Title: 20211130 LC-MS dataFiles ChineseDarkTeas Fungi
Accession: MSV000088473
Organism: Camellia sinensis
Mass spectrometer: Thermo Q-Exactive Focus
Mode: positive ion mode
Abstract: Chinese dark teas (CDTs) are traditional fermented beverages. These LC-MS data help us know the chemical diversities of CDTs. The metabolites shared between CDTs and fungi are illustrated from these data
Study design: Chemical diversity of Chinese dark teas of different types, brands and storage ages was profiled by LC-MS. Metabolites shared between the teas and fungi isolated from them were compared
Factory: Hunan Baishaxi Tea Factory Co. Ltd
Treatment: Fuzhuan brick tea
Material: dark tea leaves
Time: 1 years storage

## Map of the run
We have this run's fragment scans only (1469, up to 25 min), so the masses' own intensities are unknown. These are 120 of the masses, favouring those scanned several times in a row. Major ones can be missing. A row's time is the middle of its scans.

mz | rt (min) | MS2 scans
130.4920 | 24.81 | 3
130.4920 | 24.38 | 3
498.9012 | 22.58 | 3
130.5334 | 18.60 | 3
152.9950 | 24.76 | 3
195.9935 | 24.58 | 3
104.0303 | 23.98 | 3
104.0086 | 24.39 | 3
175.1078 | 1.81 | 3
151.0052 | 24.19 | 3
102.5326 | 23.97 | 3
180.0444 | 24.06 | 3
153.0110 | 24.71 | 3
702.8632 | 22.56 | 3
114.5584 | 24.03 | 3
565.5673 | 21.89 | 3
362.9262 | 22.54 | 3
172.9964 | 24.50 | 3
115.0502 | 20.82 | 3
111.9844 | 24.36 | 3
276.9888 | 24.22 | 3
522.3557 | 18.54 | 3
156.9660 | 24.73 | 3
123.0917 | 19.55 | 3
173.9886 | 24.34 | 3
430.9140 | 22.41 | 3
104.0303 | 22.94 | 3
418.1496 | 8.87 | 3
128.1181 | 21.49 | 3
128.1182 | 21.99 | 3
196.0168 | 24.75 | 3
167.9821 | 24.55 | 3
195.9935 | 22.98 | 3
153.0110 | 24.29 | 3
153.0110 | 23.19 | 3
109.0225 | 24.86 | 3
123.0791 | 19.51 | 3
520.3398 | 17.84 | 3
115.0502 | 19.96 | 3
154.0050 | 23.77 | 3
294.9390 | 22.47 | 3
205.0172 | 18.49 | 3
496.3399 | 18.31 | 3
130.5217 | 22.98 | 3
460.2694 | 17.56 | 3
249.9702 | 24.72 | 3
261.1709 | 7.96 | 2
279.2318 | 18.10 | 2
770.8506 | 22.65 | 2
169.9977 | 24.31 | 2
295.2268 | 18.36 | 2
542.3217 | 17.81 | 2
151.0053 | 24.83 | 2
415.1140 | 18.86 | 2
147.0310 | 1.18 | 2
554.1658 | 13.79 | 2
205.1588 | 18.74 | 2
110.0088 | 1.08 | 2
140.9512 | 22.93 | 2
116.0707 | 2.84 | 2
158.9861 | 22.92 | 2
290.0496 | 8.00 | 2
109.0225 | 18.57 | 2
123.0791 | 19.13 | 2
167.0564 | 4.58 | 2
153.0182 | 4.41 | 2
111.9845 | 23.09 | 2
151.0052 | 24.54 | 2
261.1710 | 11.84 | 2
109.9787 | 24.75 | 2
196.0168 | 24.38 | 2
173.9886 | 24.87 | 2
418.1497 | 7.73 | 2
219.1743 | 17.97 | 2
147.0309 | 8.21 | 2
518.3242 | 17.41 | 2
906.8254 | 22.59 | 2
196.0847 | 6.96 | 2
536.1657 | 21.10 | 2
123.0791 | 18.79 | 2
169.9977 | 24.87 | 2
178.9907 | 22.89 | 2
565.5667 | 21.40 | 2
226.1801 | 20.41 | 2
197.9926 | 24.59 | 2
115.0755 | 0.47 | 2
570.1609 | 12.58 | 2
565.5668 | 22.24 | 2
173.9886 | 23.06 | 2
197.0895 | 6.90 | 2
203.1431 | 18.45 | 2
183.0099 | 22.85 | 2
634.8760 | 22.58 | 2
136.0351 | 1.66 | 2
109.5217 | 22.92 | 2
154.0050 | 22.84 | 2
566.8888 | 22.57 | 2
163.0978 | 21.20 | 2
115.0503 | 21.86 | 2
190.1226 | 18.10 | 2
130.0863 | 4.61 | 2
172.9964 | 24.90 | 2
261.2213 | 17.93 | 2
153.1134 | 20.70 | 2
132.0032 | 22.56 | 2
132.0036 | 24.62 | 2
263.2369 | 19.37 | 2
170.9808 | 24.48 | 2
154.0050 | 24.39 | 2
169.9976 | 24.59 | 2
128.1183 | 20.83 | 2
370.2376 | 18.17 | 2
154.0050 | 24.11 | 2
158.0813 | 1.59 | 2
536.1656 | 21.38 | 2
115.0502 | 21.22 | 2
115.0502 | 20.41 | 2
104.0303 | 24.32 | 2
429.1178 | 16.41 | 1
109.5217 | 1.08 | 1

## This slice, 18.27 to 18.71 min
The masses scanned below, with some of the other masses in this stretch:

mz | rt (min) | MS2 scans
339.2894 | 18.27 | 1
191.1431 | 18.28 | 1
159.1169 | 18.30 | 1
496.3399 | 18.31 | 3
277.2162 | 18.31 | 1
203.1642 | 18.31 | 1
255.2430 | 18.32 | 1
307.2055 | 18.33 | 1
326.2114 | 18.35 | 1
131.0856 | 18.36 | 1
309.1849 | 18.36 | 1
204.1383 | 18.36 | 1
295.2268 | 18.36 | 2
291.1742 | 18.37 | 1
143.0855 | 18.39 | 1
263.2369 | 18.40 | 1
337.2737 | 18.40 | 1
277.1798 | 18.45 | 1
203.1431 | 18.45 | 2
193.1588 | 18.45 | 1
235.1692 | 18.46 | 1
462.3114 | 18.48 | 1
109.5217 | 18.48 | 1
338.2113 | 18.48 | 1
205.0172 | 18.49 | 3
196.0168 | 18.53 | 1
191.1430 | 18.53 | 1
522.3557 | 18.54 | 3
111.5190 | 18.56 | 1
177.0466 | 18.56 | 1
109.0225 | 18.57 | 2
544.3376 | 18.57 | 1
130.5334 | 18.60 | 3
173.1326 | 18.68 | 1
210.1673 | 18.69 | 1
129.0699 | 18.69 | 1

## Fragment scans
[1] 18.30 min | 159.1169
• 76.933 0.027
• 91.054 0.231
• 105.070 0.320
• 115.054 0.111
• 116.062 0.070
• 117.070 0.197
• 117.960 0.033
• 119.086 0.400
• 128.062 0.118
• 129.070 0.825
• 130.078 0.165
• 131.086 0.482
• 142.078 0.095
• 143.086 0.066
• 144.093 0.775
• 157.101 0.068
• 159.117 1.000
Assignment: Composition C12H15+; not identified further. (p = 1.00).
Annotated peaks:
- 159.117 = C12H15+ precursor
- 144.093 = C11H12+•
- 143.086 = C11H11+ (CH4 lost)
- 131.086 = C10H11+ (C2H4 lost)
- 130.078 = C10H10+•
- 129.070 = C10H9+ (C2H6 lost)
- 119.086 = C9H11+ (C3H4 lost)
- 117.070 = C9H9+ (C3H6 lost)
- 115.054 = C9H7+ (C3H8 lost)
- 105.070 = C8H9+ (C4H6 lost)
- 91.054 = C7H7+ (C5H8 lost)

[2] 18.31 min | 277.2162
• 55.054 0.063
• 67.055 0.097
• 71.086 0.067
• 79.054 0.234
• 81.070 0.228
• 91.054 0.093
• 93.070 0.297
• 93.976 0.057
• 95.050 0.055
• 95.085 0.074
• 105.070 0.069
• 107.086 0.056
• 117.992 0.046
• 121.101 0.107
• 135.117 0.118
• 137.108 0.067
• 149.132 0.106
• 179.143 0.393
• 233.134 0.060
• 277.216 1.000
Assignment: Composition C18H29O2+; not identified further. (p = 1.00).
Annotated peaks:
- 277.216 = C18H29O2+ precursor
- 179.143 = C12H19O+ (C6H10O lost)
- 149.132 = C11H17+
- 135.117 = C10H15+
- 121.101 = C9H13+
- 107.086 = C8H11+
- 105.070 = C8H9+
- 95.085 = C7H11+
- 95.050 = C6H7O+
- 93.070 = C7H9+
- 91.054 = C7H7+
- 81.070 = C6H9+
- 79.054 = C6H7+
- 71.086 = C5H11+
- 67.055 = C5H7+
- 55.054 = C4H7+

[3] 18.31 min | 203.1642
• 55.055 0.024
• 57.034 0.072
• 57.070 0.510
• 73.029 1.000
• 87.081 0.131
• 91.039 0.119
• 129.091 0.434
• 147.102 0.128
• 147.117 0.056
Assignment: Ion C11H23O3+, likely [M+H]+ of C11H22O3; structure open. (p = 0.96).
Chance of each structure for C11H22O3 [M+H]+:
- butyl 3-butoxypropanoate, CCCCOCCC(=O)OCCCC 7%
- 2,3-dibutoxypropanal, CCCCOCC(C=O)OCCCC 4%
- 1,1-dibutoxypropan-2-one, CCCCOC(OCCCC)C(C)=O 4%
- 1,3-dibutoxypropan-2-one, CCCCOCC(=O)COCCCC (in silico) 4%
- none of these 81%
Annotated peaks:
- 147.102 = C7H15O3+ (C4H8 lost)
- 129.091 = C7H13O2+ (C4H10O lost)
- 91.039 = C3H7O3+
- 87.081 = C5H11O+
- 73.029 = C3H5O2+
- 57.070 = C4H9+
- 57.034 = C3H5O+

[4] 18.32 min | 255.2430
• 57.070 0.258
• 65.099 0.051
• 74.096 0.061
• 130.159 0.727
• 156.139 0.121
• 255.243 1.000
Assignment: Ion C15H31N2O+, likely [M+H]+ of C15H30N2O; structure open. (p = 0.98).
Chance of each structure for C15H30N2O [M+H]+:
- 3-cyclohexyl-1,1-bis(2-methylpropyl)urea, CC(C)CN(CC(C)C)C(=O)NC1CCCCC1 34%
- 1,1-dibutyl-3-cyclohexylurea, CCCCN(CCCC)C(=O)NC1CCCCC1 14%
- none of these 52%
Annotated peaks:
- 255.243 = C15H31N2O+ precursor
- 156.139 = C9H18NO+ (C6H13N lost)
- 130.159 = C8H20N+
- 74.096 = C4H12N+
- 57.070 = C4H9+

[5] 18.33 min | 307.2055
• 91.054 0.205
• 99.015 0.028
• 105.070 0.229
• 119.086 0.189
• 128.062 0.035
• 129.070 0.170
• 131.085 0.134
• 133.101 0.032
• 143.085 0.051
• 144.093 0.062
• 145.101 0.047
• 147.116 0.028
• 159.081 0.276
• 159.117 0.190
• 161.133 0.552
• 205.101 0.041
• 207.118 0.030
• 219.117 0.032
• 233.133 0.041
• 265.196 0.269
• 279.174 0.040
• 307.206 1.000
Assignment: Composition C22H27O+; not identified further. (p = 0.98).
Annotated peaks:
- 307.206 = C22H27O+ precursor
- 279.174 = C20H23O+ (C2H4 lost)
- 265.196 = C20H25+ (C2H2O lost)
- 233.133 = C18H17+ (C4H10O lost)
- 219.117 = C17H15+ (C5H12O lost)
- 205.101 = C16H13+
- 161.133 = C12H17+
- 159.117 = C12H15+
- 159.081 = C11H11O+
- 147.116 = C11H15+
- 145.101 = C11H13+
- 144.093 = C11H12+•
- 143.085 = C11H11+
- 133.101 = C10H13+
- 131.085 = C10H11+
- 129.070 = C10H9+
- 119.086 = C9H11+
- 105.070 = C8H9+
- 91.054 = C7H7+

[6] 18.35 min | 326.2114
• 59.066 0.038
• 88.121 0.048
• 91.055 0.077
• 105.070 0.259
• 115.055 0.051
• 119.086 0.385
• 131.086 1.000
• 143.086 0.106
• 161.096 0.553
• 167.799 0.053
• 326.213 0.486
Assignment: Composition C21H28NO2+; not identified further. (p = 1.00).
Annotated peaks:
- 326.213 = C21H28NO2+ precursor
- 161.096 = C11H13O+
- 143.086 = C11H11+
- 131.086 = C10H11+
- 119.086 = C9H11+
- 115.055 = C9H7+
- 105.070 = C8H9+
- 91.055 = C7H7+

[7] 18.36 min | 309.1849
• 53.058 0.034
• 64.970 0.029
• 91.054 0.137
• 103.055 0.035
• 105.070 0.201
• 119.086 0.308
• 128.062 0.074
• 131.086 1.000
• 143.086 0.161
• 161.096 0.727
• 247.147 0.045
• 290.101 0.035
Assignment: Ion C21H25O2+, likely [M+H]+ of C21H24O2; structure open. (p = 0.70).
Annotated peaks:
- 161.096 = C11H13O+
- 143.086 = C11H11+
- 131.086 = C10H11+
- 119.086 = C9H11+
- 105.070 = C8H9+
- 91.054 = C7H7+

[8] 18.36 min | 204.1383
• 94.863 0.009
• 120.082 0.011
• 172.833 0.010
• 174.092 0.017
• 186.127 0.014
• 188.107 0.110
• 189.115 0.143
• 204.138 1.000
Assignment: Ion C13H18NO+, likely [M+H]+ of C13H17NO; structure open. (p = 0.86).
Annotated peaks:
- 204.138 = C13H18NO+ precursor
- 189.115 = C12H15NO+•
- 188.107 = C12H14NO+ (CH4 lost)
- 186.127 = C13H16N+ (H2O lost)
- 174.092 = C11H12NO+ (C2H6 lost)
- 120.082 = C8H10N+ (C5H8O lost)

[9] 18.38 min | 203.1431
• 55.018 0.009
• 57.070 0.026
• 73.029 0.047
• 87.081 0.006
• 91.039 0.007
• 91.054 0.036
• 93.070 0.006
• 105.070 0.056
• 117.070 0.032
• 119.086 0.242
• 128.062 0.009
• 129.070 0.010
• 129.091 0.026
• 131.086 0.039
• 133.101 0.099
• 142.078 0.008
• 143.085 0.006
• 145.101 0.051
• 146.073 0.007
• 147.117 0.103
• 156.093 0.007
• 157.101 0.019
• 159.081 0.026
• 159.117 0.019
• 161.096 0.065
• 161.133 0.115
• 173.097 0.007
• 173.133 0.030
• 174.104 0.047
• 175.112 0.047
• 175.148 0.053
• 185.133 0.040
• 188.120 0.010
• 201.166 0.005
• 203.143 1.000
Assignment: Composition C14H19O+; not identified further. (p = 1.00).
Annotated peaks:
- 203.143 = C14H19O+ precursor
- 185.133 = C14H17+ (H2O lost)
- 175.148 = C13H19+ (CO lost)
- 175.112 = C12H15O+ (C2H4 lost)
- 174.104 = C12H14O+•
- 173.133 = C13H17+ (CH2O lost)
- 161.133 = C12H17+ (C2H2O lost)
- 161.096 = C11H13O+ (C3H6 lost)
- 159.117 = C12H15+ (C2H4O lost)
- 159.081 = C11H11O+ (C3H8 lost)
- 157.101 = C12H13+ (C2H6O lost)
- 147.117 = C11H15+ (C3H4O lost)
- 145.101 = C11H13+ (C3H6O lost)
- 133.101 = C10H13+ (C4H6O lost)
- 131.086 = C10H11+ (C4H8O lost)
- 129.070 = C10H9+ (C4H10O lost)
- 119.086 = C9H11+ (C5H8O lost)
- 117.070 = C9H9+ (C5H10O lost)
- 105.070 = C8H9+ (C6H10O lost)
- 91.054 = C7H7+
- 57.070 = C4H9+

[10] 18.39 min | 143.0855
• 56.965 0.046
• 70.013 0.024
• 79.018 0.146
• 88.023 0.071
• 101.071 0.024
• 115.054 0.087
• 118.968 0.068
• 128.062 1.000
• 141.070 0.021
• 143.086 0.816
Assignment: Composition C11H11+; not identified further. (p = 0.99).
Annotated peaks:
- 143.086 = C11H11+ precursor
- 128.062 = C10H8+•
- 115.054 = C9H7+ (C2H4 lost)

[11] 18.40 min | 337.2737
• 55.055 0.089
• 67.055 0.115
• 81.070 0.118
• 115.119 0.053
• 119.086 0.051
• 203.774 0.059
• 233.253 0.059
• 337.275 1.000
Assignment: Composition C21H37O3+; not identified further. (p = 1.00).
Chance of each structure for C21H38O4 [M+H-H2O]+:
- Rioprostil, CCCCC(C)(O)CC=CC1C(O)CC(=O)C1CCCCCCCO 28%
- none of these 72%
Annotated peaks:
- 337.275 = C21H37O3+ precursor
- 119.086 = C9H11+
- 81.070 = C6H9+
- 67.055 = C5H7+
- 55.055 = C4H7+

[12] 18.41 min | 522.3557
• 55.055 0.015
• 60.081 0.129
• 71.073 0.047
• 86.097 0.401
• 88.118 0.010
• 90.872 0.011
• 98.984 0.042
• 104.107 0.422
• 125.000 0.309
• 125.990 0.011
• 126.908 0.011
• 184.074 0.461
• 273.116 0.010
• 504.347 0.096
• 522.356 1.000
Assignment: [M+H]+ of LPC 18:1, C26H52NO7P (rule-based lipid annotation). The chain is known only by its carbons and double bonds.
Annotated peaks:
- 522.356 = C26H53NO7P+ precursor
- 184.074 = C5H15NO4P+
- 125.000 = C2H6O4P+
- 104.107 = C5H14NO+
- 98.984 = H4O4P+
- 86.097 = C5H12N+
- 60.081 = C3H10N+

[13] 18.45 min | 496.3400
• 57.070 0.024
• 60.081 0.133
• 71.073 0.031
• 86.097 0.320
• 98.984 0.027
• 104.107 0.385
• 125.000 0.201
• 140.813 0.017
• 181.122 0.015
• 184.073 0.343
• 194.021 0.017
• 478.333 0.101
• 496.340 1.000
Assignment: lysophosphatidylcholine; LPC 16:0; C24H50NO7P; [M+H]+. Branching and the place of the chain on the backbone are not determined.
Annotated peaks:
- 496.340 = C24H51NO7P+ precursor
- 194.021 = C5H9NO5P+
- 184.073 = C5H15NO4P+
- 125.000 = C2H6O4P+
- 104.107 = C5H14NO+
- 98.984 = H4O4P+
- 86.097 = C5H12N+
- 60.081 = C3H10N+
- 57.070 = C4H9+

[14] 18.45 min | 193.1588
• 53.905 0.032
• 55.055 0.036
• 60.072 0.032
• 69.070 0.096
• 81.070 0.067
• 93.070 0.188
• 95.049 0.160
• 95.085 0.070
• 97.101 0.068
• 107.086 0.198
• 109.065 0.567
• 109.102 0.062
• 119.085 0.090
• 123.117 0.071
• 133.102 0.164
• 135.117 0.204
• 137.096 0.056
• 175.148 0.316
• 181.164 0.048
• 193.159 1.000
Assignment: Composition C13H21O+; not identified further. (p = 1.00).
Chance of each structure for C13H20O [M+H]+:
- Ionone, CC(=O)C=CC1C(C)=CCCC1(C)C 39%
- pseudoionone, CC(=O)C=CC=C(C)CCC=C(C)C 10%
- 7-methyl-4-propan-2-yl-1,3,3a,4,5,7a-hexahydroinden-2-one, CC1=CCC(C(C)C)C2CC(=O)CC12 4%
- none of these 47%
Annotated peaks:
- 193.159 = C13H21O+ precursor
- 175.148 = C13H19+ (H2O lost)
- 137.096 = C9H13O+ (C4H8 lost)
- 135.117 = C10H15+ (C3H6O lost)
- 133.102 = C10H13+ (C3H8O lost)
- 123.117 = C9H15+ (C4H6O lost)
- 119.085 = C9H11+ (C4H10O lost)
- 109.102 = C8H13+ (C5H8O lost)
- 109.065 = C7H9O+ (C6H12 lost)
- 107.086 = C8H11+ (C5H10O lost)
- 97.101 = C7H13+ (C6H8O lost)
- 95.085 = C7H11+ (C6H10O lost)
- 95.049 = C6H7O+ (C7H14 lost)
- 93.070 = C7H9+
- 81.070 = C6H9+
- 69.070 = C5H9+
- 55.055 = C4H7+

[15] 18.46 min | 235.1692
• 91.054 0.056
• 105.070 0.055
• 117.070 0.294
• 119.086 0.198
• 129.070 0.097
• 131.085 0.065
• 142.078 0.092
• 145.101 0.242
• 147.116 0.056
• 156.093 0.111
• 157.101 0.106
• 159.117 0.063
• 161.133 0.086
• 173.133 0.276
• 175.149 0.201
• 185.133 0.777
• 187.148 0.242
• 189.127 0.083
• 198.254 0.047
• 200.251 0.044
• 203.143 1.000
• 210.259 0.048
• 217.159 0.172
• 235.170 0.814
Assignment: Composition C15H23O2+; not identified further. (p = 1.00).
Annotated peaks:
- 235.170 = C15H23O2+ precursor
- 217.159 = C15H21O+ (H2O lost)
- 203.143 = C14H19O+ (CH4O lost)
- 189.127 = C13H17O+ (C2H6O lost)
- 187.148 = C14H19+ (CH4O2 lost)
- 185.133 = C14H17+
- 175.149 = C13H19+ (C2H4O2 lost)
- 173.133 = C13H17+ (C2H6O2 lost)
- 161.133 = C12H17+ (C3H6O2 lost)
- 159.117 = C12H15+ (C3H8O2 lost)
- 157.101 = C12H13+
- 156.093 = C12H12+•
- 147.116 = C11H15+ (C4H8O2 lost)
- 145.101 = C11H13+ (C4H10O2 lost)
- 131.085 = C10H11+
- 129.070 = C10H9+
- 119.086 = C9H11+
- 117.070 = C9H9+
- 105.070 = C8H9+
- 91.054 = C7H7+

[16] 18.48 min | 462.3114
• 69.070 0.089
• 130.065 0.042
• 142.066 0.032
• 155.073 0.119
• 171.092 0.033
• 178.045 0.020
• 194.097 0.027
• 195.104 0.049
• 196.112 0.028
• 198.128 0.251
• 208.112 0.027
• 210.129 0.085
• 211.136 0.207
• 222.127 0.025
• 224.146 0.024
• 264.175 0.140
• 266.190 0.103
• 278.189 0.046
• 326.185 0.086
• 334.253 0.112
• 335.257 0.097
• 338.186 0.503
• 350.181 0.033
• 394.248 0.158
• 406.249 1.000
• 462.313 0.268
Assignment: C29H39N3O2, [M+H]+: echinulin or an isomer (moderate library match). C=CC(C)(C)c1[nH]c2c(CC=C(C)C)cc(CC=C(C)C)cc2c1CC1NC(=O)C(C)NC1=O.
Annotated peaks:
- 462.313 = C29H40N3O2+ precursor
- 406.249 = C25H32N3O2+ (C4H8 lost)
- 338.186 = C20H24N3O2+
- 334.253 = C24H32N+
- 266.190 = C19H24N+
- 264.175 = C19H22N+
- 211.136 = C15H17N+•
- 210.129 = C15H16N+
- 208.112 = C15H14N+
- 198.128 = C14H16N+
- 196.112 = C14H14N+
- 171.092 = C11H11N2+
- 155.073 = C11H9N+•
- 142.066 = C10H8N+
- 130.065 = C9H8N+

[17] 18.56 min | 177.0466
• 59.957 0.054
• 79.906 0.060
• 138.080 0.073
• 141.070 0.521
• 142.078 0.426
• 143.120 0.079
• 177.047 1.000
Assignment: Ion C11H10Cl+, likely [M+H]+ of C11H9Cl; structure open. (p = 0.95).
Chance of each structure for C11H9Cl [M+H]+:
- 1-chloro-2-methylnaphthalene, Cc1ccc2ccccc2c1Cl 22%
- 1-chloro-3-methylazulene, Cc1cc(Cl)c2cccccc1-2 11%
- 1-chloro-2-methylazulene, Cc1cc2cccccc-2c1Cl 6%
- none of these 61%
Annotated peaks:
- 177.047 = C11H10Cl+ precursor
- 142.078 = C11H10+•
- 141.070 = C11H9+ (HCl lost)

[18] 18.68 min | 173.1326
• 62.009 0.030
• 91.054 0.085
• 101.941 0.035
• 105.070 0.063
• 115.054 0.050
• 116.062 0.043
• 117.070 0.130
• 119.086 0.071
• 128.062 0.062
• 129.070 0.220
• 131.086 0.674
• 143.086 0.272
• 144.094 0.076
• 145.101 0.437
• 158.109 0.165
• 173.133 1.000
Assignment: Composition C13H17+; not identified further. (p = 1.00).
Annotated peaks:
- 173.133 = C13H17+ precursor
- 158.109 = C12H14+•
- 145.101 = C11H13+ (C2H4 lost)
- 144.094 = C11H12+•
- 143.086 = C11H11+ (C2H6 lost)
- 131.086 = C10H11+ (C3H6 lost)
- 129.070 = C10H9+ (C3H8 lost)
- 119.086 = C9H11+ (C4H6 lost)
- 117.070 = C9H9+ (C4H8 lost)
- 115.054 = C9H7+ (C4H10 lost)
- 105.070 = C8H9+ (C5H8 lost)
- 91.054 = C7H7+ (C6H10 lost)

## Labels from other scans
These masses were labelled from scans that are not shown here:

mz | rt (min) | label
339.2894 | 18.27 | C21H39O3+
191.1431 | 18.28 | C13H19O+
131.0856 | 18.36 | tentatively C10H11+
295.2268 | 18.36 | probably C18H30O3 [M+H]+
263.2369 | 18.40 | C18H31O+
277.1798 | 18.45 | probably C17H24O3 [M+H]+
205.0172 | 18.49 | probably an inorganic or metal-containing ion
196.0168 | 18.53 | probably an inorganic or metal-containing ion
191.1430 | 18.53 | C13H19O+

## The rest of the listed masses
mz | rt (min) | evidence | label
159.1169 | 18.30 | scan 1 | C12H15+
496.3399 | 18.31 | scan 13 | LPC 16:0, C24H50NO7P [M+H]+
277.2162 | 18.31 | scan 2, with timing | probably [M+H-H2O]+ of the molecule that gives 295.2268 (C18H30O3)
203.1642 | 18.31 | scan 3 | probably C11H22O3 [M+H]+
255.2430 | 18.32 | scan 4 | probably C15H30N2O [M+H]+
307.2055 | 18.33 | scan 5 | C22H27O+
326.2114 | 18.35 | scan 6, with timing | probably [M+NH4]+ of the molecule that gives 309.1849 (C21H24O2)
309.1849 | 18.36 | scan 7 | probably C21H24O2 [M+H]+
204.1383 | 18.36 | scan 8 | probably C13H17NO [M+H]+
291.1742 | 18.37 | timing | probably [M+H-H2O]+ of the molecule that gives 309.1849 (C21H24O2)
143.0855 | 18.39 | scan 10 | C11H11+
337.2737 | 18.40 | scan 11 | C21H37O3+
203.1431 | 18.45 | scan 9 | C14H19O+
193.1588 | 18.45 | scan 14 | C13H21O+
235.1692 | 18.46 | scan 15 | C15H23O2+
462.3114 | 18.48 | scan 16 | tentatively echinulin or an isomer, C29H39N3O2 [M+H]+
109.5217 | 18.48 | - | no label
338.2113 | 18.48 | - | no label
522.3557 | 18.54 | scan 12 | LPC 18:1, C26H52NO7P [M+H]+
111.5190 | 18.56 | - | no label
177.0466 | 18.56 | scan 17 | probably C11H9Cl [M+H]+
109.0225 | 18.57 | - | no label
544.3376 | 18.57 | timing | probably [M+Na]+ of the molecule that gives 522.3557 (LPC 18:1)
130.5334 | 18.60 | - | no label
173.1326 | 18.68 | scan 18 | C13H17+
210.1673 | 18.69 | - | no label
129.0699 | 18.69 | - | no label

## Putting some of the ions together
- At 18.36 min, 3 masses probably come from one molecule, C21H24O2: 309.1849 [M+H]+, 326.2114 [M+NH4]+ and 291.1742 [M+H-H2O]+.
- At 18.36 min, 2 masses probably come from one molecule, C18H30O3: 295.2268 [M+H]+ and 277.2162 [M+H-H2O]+.
- At 18.54 min, 2 masses probably come from one molecule, LPC 18:1 (C26H52NO7P): 522.3557 [M+H]+ and 544.3376 [M+Na]+.